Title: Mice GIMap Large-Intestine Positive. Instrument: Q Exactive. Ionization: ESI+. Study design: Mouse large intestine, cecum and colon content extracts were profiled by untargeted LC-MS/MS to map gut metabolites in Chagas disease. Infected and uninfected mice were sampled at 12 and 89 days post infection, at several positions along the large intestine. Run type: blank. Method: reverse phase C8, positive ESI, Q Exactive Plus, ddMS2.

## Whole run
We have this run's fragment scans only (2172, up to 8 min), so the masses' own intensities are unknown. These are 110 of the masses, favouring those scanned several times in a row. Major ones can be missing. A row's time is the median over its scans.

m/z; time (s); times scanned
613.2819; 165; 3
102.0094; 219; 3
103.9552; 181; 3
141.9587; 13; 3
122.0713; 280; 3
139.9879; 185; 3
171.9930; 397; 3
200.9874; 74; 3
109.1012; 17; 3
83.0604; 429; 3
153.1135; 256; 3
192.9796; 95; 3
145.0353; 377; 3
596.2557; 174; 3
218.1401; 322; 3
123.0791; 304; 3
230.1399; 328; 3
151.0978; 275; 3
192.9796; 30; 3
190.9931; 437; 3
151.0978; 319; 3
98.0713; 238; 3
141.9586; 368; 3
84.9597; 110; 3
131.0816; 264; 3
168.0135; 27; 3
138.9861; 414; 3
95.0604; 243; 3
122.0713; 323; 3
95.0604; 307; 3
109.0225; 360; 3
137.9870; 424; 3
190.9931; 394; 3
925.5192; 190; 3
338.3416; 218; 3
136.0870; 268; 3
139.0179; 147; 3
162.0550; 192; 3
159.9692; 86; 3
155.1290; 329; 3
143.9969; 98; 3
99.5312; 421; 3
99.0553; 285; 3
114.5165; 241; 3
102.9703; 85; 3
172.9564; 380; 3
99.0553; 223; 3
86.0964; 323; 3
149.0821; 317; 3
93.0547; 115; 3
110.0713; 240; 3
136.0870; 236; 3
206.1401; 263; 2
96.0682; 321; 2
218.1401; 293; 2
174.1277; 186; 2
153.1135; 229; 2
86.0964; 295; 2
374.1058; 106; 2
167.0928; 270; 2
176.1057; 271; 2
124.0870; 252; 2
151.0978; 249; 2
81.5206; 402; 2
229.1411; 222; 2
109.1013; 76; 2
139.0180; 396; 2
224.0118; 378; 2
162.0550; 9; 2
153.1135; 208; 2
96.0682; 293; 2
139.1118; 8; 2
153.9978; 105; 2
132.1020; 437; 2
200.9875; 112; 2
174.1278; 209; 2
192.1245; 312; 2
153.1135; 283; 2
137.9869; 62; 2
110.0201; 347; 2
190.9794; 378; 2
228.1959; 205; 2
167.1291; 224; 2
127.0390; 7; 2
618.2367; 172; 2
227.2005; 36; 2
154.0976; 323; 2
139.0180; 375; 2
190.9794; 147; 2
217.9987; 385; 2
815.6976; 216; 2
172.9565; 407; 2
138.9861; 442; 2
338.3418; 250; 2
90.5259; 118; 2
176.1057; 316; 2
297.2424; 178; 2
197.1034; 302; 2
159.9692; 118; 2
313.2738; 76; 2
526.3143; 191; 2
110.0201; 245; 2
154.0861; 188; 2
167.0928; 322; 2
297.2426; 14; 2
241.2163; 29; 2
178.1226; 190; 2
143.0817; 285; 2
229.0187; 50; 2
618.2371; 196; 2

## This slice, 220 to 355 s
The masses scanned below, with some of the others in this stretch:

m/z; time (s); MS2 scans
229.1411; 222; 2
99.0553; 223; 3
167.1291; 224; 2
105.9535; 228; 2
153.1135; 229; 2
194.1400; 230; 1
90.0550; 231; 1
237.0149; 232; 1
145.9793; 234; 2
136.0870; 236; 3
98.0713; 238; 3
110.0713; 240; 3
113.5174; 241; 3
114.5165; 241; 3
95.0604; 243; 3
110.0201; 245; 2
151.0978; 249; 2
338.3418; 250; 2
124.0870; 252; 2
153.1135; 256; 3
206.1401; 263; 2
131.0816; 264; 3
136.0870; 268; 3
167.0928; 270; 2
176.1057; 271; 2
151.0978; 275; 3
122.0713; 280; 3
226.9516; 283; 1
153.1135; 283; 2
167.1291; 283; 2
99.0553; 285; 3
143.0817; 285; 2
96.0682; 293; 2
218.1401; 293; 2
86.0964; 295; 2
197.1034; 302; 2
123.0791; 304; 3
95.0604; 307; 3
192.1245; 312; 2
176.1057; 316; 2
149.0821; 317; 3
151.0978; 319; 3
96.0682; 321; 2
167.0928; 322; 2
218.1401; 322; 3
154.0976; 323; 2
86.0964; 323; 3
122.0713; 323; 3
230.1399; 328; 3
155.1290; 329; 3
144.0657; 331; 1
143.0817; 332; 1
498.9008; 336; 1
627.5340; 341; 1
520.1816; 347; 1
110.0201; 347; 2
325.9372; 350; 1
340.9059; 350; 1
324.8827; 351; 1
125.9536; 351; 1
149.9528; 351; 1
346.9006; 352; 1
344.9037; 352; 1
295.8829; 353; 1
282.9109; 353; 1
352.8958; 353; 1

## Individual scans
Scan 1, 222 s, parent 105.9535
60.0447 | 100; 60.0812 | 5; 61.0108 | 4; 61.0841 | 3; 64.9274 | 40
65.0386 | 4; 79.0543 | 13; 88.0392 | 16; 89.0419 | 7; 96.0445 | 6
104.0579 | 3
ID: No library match. No formula scored well.

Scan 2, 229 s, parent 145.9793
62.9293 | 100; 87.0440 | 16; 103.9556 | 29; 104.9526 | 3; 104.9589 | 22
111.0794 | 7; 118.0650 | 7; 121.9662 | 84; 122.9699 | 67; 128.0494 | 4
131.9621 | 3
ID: Likely inorganic or metal-containing ion. Estimated probability 0.80.

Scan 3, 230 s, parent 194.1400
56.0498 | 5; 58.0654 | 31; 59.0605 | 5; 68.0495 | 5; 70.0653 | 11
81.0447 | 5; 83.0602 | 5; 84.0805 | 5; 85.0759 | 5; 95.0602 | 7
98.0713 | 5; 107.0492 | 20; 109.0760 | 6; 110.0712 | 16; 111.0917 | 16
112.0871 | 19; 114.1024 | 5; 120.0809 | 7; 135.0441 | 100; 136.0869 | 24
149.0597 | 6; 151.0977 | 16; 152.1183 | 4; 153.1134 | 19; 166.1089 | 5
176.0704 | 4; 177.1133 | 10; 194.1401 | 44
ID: Tentative composition C9H16N5+. Estimated probability 0.83.
Peak formulas, by exact mass:
  56.0498 = C3H6N+
  58.0654 = C3H8N+
  59.0605 = C2H7N2+
  68.0495 = C4H6N+
  70.0653 = C4H8N+
  81.0447 = C4H5N2+
  83.0602 = C4H7N2+
  84.0805 = C5H10N+
  85.0759 = C4H9N2+
  95.0602 = C5H7N2+ (loss of C4H9N3)
  98.0713 = C4H8N3+ (loss of C5H8N2)
  109.0760 = C6H9N2+ (loss of C3H7N3)
  110.0712 = C5H8N3+ (loss of C4H8N2)
  111.0917 = C6H11N2+ (loss of C3H5N3)
  112.0871 = C5H10N3+ (loss of C4H6N2)
  114.1024 = C5H12N3+ (loss of C4H4N2)
  136.0869 = C7H10N3+ (loss of C2H6N2)
  151.0977 = C7H11N4+ (loss of C2H5N)
  152.1183 = C8H14N3+ (loss of CH2N2)
  153.1134 = C7H13N4+ (loss of C2H3N)
  166.1089 = C7H12N5+ (loss of C2H4)
  194.1401 = C9H16N5+ (precursor)

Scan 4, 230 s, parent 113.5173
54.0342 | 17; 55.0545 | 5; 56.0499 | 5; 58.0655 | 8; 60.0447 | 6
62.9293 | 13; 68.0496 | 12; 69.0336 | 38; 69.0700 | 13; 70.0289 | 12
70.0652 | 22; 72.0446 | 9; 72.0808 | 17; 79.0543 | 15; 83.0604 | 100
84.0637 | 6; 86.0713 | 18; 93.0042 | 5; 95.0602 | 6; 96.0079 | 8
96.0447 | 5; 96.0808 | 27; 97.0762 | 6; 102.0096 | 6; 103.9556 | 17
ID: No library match. No formula scored well.

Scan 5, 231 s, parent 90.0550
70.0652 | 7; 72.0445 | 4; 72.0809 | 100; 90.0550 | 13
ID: The ion is C3H8NO2+. Much of the strong signal is not assigned to this ion.

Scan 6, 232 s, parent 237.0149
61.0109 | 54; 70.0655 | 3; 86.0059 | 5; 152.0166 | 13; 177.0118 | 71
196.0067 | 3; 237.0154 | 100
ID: [M+H]+ of C10H8N2OS2; best candidate, uncertain: 2-(4,5-dihydro-1,3-thiazol-2-yl)-1,3-benzothiazol-6-ol, Oc1ccc2nc(C3=NCCS3)sc2c1. Estimated probability 0.53.
Peak formulas, by exact mass:
  61.0109 = C2H5S+
  86.0059 = C3H4NS+
  152.0166 = C7H6NOS+ (loss of C3H3NS)
  177.0118 = C8H5N2OS+ (loss of C2H4S)
  237.0154 = C10H9N2OS2+ (precursor)
Chance of each structure for C10H8N2OS2 [M+H]+:
  53% 2-(4,5-dihydro-1,3-thiazol-2-yl)-1,3-benzothiazol-6-ol, Oc1ccc2nc(C3=NCCS3)sc2c1
  47% not listed

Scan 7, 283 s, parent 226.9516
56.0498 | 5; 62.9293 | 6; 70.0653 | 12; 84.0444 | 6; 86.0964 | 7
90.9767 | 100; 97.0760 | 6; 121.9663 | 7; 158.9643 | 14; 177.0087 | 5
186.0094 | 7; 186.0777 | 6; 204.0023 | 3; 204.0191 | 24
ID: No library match. No formula scored well.

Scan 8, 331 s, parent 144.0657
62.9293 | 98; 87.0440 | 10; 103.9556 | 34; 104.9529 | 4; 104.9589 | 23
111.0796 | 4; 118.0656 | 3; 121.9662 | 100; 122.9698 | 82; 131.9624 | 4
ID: Tentative composition C6H10NO3+. Another ion of the same compound would help confirm this. Much of the strong signal is not assigned to this ion.

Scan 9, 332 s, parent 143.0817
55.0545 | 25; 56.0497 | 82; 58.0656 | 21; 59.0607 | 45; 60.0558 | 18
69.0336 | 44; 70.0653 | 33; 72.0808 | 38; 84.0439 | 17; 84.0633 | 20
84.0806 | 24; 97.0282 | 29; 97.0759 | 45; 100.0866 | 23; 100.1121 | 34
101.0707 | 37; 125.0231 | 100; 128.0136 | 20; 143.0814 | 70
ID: The ion is C6H11N2O2+. Estimated probability 0.99.
Peak formulas, by exact mass:
  55.0545 = C4H7+ (loss of C2H4N2O2)
  56.0497 = C3H6N+ (loss of C3H5NO2)
  58.0656 = C3H8N+ (loss of C3H3NO2)
  59.0607 = C2H7N2+ (loss of C4H4O2)
  69.0336 = C4H5O+ (loss of C2H6N2O)
  70.0653 = C4H8N+ (loss of C2H3NO2)
  72.0808 = C4H10N+ (loss of C2HNO2)
  84.0439 = C4H6NO+ (loss of C2H5NO)
  84.0806 = C5H10N+ (loss of CHNO2)
  97.0282 = C5H5O2+ (loss of CH6N2)
  97.0759 = C5H9N2+ (loss of CH2O2)
  101.0707 = C4H9N2O+ (loss of C2H2O)
  143.0814 = C6H11N2O2+ (precursor)

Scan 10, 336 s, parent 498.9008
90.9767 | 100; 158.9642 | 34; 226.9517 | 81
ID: Likely salt cluster ion. Estimated probability 0.96.

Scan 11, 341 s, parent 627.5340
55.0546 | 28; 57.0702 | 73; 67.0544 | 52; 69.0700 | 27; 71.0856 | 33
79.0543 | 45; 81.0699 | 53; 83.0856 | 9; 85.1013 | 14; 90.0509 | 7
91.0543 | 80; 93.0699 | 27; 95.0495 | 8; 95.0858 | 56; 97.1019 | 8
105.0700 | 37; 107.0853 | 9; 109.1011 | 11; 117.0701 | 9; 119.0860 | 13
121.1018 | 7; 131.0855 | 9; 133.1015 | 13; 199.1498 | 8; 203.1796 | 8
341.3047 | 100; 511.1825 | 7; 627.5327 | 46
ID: Tentative composition C41H71O4+. Estimated probability 0.51.
Peak formulas, by exact mass:
  55.0546 = C4H7+
  57.0702 = C4H9+
  67.0544 = C5H7+
  69.0700 = C5H9+
  71.0856 = C5H11+
  79.0543 = C6H7+
  81.0699 = C6H9+
  83.0856 = C6H11+
  85.1013 = C6H13+
  91.0543 = C7H7+
  93.0699 = C7H9+
  95.0495 = C6H7O+
  95.0858 = C7H11+
  97.1019 = C7H13+
  105.0700 = C8H9+
  107.0853 = C8H11+
  109.1011 = C8H13+
  117.0701 = C9H9+
  119.0860 = C9H11+
  121.1018 = C9H13+
  131.0855 = C10H11+
  133.1015 = C10H13+
  203.1796 = C15H23+
  341.3047 = C21H41O3+
  627.5327 = C41H71O4+ (precursor)

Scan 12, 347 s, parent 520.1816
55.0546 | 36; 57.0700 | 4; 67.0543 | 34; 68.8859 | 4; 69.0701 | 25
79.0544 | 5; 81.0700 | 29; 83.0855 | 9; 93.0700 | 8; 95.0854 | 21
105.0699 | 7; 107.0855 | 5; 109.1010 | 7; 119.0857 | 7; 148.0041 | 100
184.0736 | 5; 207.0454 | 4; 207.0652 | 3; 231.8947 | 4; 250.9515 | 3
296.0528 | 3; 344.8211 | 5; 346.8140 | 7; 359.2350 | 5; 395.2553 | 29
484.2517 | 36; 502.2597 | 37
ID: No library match. No formula scored well. Fragments with one fitting formula: 119.0857 C9H11+, 109.1010 C8H13+, 105.0699 C8H9+, 95.0854 C7H11+, 93.0700 C7H9+, 83.0855 C6H11+, 81.0700 C6H9+, 69.0701 C5H9+, 67.0543 C5H7+, 55.0546 C4H7+.

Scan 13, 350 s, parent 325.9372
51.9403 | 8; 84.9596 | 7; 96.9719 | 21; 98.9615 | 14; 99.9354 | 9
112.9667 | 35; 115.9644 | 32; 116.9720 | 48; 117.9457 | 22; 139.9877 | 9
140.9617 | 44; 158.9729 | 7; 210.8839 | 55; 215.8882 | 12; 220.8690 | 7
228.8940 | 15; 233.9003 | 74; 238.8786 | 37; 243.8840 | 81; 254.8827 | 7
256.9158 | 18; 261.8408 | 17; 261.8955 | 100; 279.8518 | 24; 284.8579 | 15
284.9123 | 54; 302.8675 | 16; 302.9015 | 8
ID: Likely inorganic or metal-containing ion. Estimated probability 0.80.

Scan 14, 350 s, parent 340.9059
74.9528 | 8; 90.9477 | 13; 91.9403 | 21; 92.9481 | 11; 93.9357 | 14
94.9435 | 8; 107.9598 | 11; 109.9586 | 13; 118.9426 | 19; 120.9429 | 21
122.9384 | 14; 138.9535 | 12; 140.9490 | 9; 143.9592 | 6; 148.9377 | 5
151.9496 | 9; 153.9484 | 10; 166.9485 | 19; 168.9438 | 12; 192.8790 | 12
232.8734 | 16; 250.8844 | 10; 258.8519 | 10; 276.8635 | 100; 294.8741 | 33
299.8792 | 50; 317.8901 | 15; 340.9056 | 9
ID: Likely inorganic or metal-containing ion. Estimated probability 0.80.

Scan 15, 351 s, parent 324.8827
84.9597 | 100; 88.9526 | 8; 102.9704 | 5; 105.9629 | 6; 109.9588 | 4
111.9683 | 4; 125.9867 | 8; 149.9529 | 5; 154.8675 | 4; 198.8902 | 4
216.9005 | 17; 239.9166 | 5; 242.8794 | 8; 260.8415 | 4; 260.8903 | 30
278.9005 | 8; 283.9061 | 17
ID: Likely inorganic or metal-containing ion. Estimated probability 0.65.

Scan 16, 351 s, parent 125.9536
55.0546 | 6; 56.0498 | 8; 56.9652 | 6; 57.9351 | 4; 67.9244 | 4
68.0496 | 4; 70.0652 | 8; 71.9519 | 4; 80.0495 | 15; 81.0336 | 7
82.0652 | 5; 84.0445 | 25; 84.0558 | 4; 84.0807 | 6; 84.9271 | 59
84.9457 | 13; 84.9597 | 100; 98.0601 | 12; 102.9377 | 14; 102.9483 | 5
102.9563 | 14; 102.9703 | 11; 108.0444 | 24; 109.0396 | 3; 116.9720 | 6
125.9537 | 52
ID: Likely inorganic or metal-containing ion. Estimated probability 0.80.

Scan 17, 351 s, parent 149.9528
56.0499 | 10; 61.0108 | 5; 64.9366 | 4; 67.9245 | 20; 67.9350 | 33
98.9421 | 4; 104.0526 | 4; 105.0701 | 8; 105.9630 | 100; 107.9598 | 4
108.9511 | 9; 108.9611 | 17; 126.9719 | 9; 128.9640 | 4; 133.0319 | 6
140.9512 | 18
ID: Likely inorganic or metal-containing ion. This scan alone may not settle the call. Estimated probability 0.78.

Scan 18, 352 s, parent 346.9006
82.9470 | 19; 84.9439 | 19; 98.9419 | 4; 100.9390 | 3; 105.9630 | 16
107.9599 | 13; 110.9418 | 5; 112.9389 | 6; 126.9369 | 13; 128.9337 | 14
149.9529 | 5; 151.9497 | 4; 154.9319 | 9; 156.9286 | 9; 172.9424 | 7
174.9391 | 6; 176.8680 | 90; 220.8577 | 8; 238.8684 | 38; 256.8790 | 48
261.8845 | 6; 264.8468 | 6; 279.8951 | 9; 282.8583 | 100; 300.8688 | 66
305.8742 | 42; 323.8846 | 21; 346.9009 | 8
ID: Likely inorganic or metal-containing ion. Estimated probability 0.80.

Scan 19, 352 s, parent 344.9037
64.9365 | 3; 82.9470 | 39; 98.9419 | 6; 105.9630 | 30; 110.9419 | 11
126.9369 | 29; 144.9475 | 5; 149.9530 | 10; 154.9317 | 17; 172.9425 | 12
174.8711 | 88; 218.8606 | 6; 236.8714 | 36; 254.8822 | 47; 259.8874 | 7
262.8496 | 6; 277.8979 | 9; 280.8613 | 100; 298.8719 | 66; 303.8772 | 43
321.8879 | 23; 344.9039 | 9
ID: Likely inorganic or metal-containing ion. Estimated probability 0.80.

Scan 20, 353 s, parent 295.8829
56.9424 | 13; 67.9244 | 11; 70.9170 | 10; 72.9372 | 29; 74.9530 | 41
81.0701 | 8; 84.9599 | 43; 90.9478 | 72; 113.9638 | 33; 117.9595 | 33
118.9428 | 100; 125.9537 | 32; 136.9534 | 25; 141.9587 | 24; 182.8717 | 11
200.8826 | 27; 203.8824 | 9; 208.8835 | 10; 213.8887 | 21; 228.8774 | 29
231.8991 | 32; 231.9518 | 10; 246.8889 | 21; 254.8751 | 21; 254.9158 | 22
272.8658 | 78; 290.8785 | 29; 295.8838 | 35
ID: Likely inorganic or metal-containing ion. Estimated probability 0.80.

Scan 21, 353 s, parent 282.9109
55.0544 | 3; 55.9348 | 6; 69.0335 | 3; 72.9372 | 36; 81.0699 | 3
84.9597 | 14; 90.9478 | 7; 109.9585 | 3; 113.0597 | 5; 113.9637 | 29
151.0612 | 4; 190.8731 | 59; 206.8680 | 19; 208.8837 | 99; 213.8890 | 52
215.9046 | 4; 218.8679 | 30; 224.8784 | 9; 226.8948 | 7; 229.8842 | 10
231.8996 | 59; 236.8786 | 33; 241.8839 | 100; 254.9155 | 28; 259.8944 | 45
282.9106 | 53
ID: Likely inorganic or metal-containing ion. Estimated probability 0.80.

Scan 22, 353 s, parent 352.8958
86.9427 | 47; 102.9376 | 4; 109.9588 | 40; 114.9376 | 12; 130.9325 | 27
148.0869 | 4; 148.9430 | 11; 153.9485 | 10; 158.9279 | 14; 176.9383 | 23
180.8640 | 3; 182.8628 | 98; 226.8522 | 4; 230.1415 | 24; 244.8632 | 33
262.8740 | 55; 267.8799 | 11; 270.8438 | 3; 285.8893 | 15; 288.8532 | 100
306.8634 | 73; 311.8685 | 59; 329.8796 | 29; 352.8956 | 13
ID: Likely inorganic or metal-containing ion. Estimated probability 0.80.

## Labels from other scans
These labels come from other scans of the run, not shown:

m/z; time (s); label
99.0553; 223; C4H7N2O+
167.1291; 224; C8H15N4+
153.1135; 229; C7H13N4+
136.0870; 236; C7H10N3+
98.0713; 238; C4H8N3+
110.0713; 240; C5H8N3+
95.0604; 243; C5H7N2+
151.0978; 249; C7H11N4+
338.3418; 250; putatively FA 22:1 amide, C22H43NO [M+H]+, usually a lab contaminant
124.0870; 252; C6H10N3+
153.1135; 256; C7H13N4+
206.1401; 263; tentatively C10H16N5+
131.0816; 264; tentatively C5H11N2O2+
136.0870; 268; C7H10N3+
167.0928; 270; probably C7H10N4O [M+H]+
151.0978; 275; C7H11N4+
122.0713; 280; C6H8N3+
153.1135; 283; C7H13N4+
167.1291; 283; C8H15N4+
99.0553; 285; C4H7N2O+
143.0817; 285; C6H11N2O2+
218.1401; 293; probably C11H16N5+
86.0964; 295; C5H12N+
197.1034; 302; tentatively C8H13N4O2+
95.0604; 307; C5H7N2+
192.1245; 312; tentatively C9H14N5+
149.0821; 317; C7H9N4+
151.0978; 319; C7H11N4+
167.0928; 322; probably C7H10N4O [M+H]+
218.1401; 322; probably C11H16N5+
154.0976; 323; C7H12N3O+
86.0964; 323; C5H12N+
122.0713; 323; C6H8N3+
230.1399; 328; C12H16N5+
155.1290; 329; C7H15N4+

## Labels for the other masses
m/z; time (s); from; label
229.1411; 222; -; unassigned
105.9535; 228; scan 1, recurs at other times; unassigned (perhaps background, or a peak's tail)
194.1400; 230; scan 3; tentatively C9H16N5+
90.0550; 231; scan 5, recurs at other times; probably C3H8NO2+ (the spectrum may be mixed) (perhaps background, or a peak's tail)
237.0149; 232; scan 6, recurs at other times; tentatively 2-(4,5-dihydro-1,3-thiazol-2-yl)-1,3-benzothiazol-6-ol, C10H8N2OS2 [M+H]+ (perhaps background, or a peak's tail)
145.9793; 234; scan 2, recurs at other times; probably an inorganic or metal-containing ion (perhaps background, or a peak's tail)
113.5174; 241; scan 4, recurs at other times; unassigned (perhaps background, or a peak's tail)
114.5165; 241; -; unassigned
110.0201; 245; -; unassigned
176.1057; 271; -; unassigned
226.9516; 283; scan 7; unassigned
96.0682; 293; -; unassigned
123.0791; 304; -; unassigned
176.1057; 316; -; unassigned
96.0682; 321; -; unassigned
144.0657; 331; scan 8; tentatively C6H10NO3+ (the spectrum may be mixed)
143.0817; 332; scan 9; C6H11N2O2+
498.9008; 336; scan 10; probably a salt cluster ion
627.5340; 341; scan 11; tentatively C41H71O4+
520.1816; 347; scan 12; unassigned
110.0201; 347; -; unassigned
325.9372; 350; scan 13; probably an inorganic or metal-containing ion
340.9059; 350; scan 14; probably an inorganic or metal-containing ion
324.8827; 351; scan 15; probably an inorganic or metal-containing ion
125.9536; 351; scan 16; probably an inorganic or metal-containing ion
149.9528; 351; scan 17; probably an inorganic or metal-containing ion
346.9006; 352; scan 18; probably an inorganic or metal-containing ion
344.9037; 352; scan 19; probably an inorganic or metal-containing ion
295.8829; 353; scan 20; probably an inorganic or metal-containing ion
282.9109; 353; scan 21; probably an inorganic or metal-containing ion
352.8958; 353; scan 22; probably an inorganic or metal-containing ion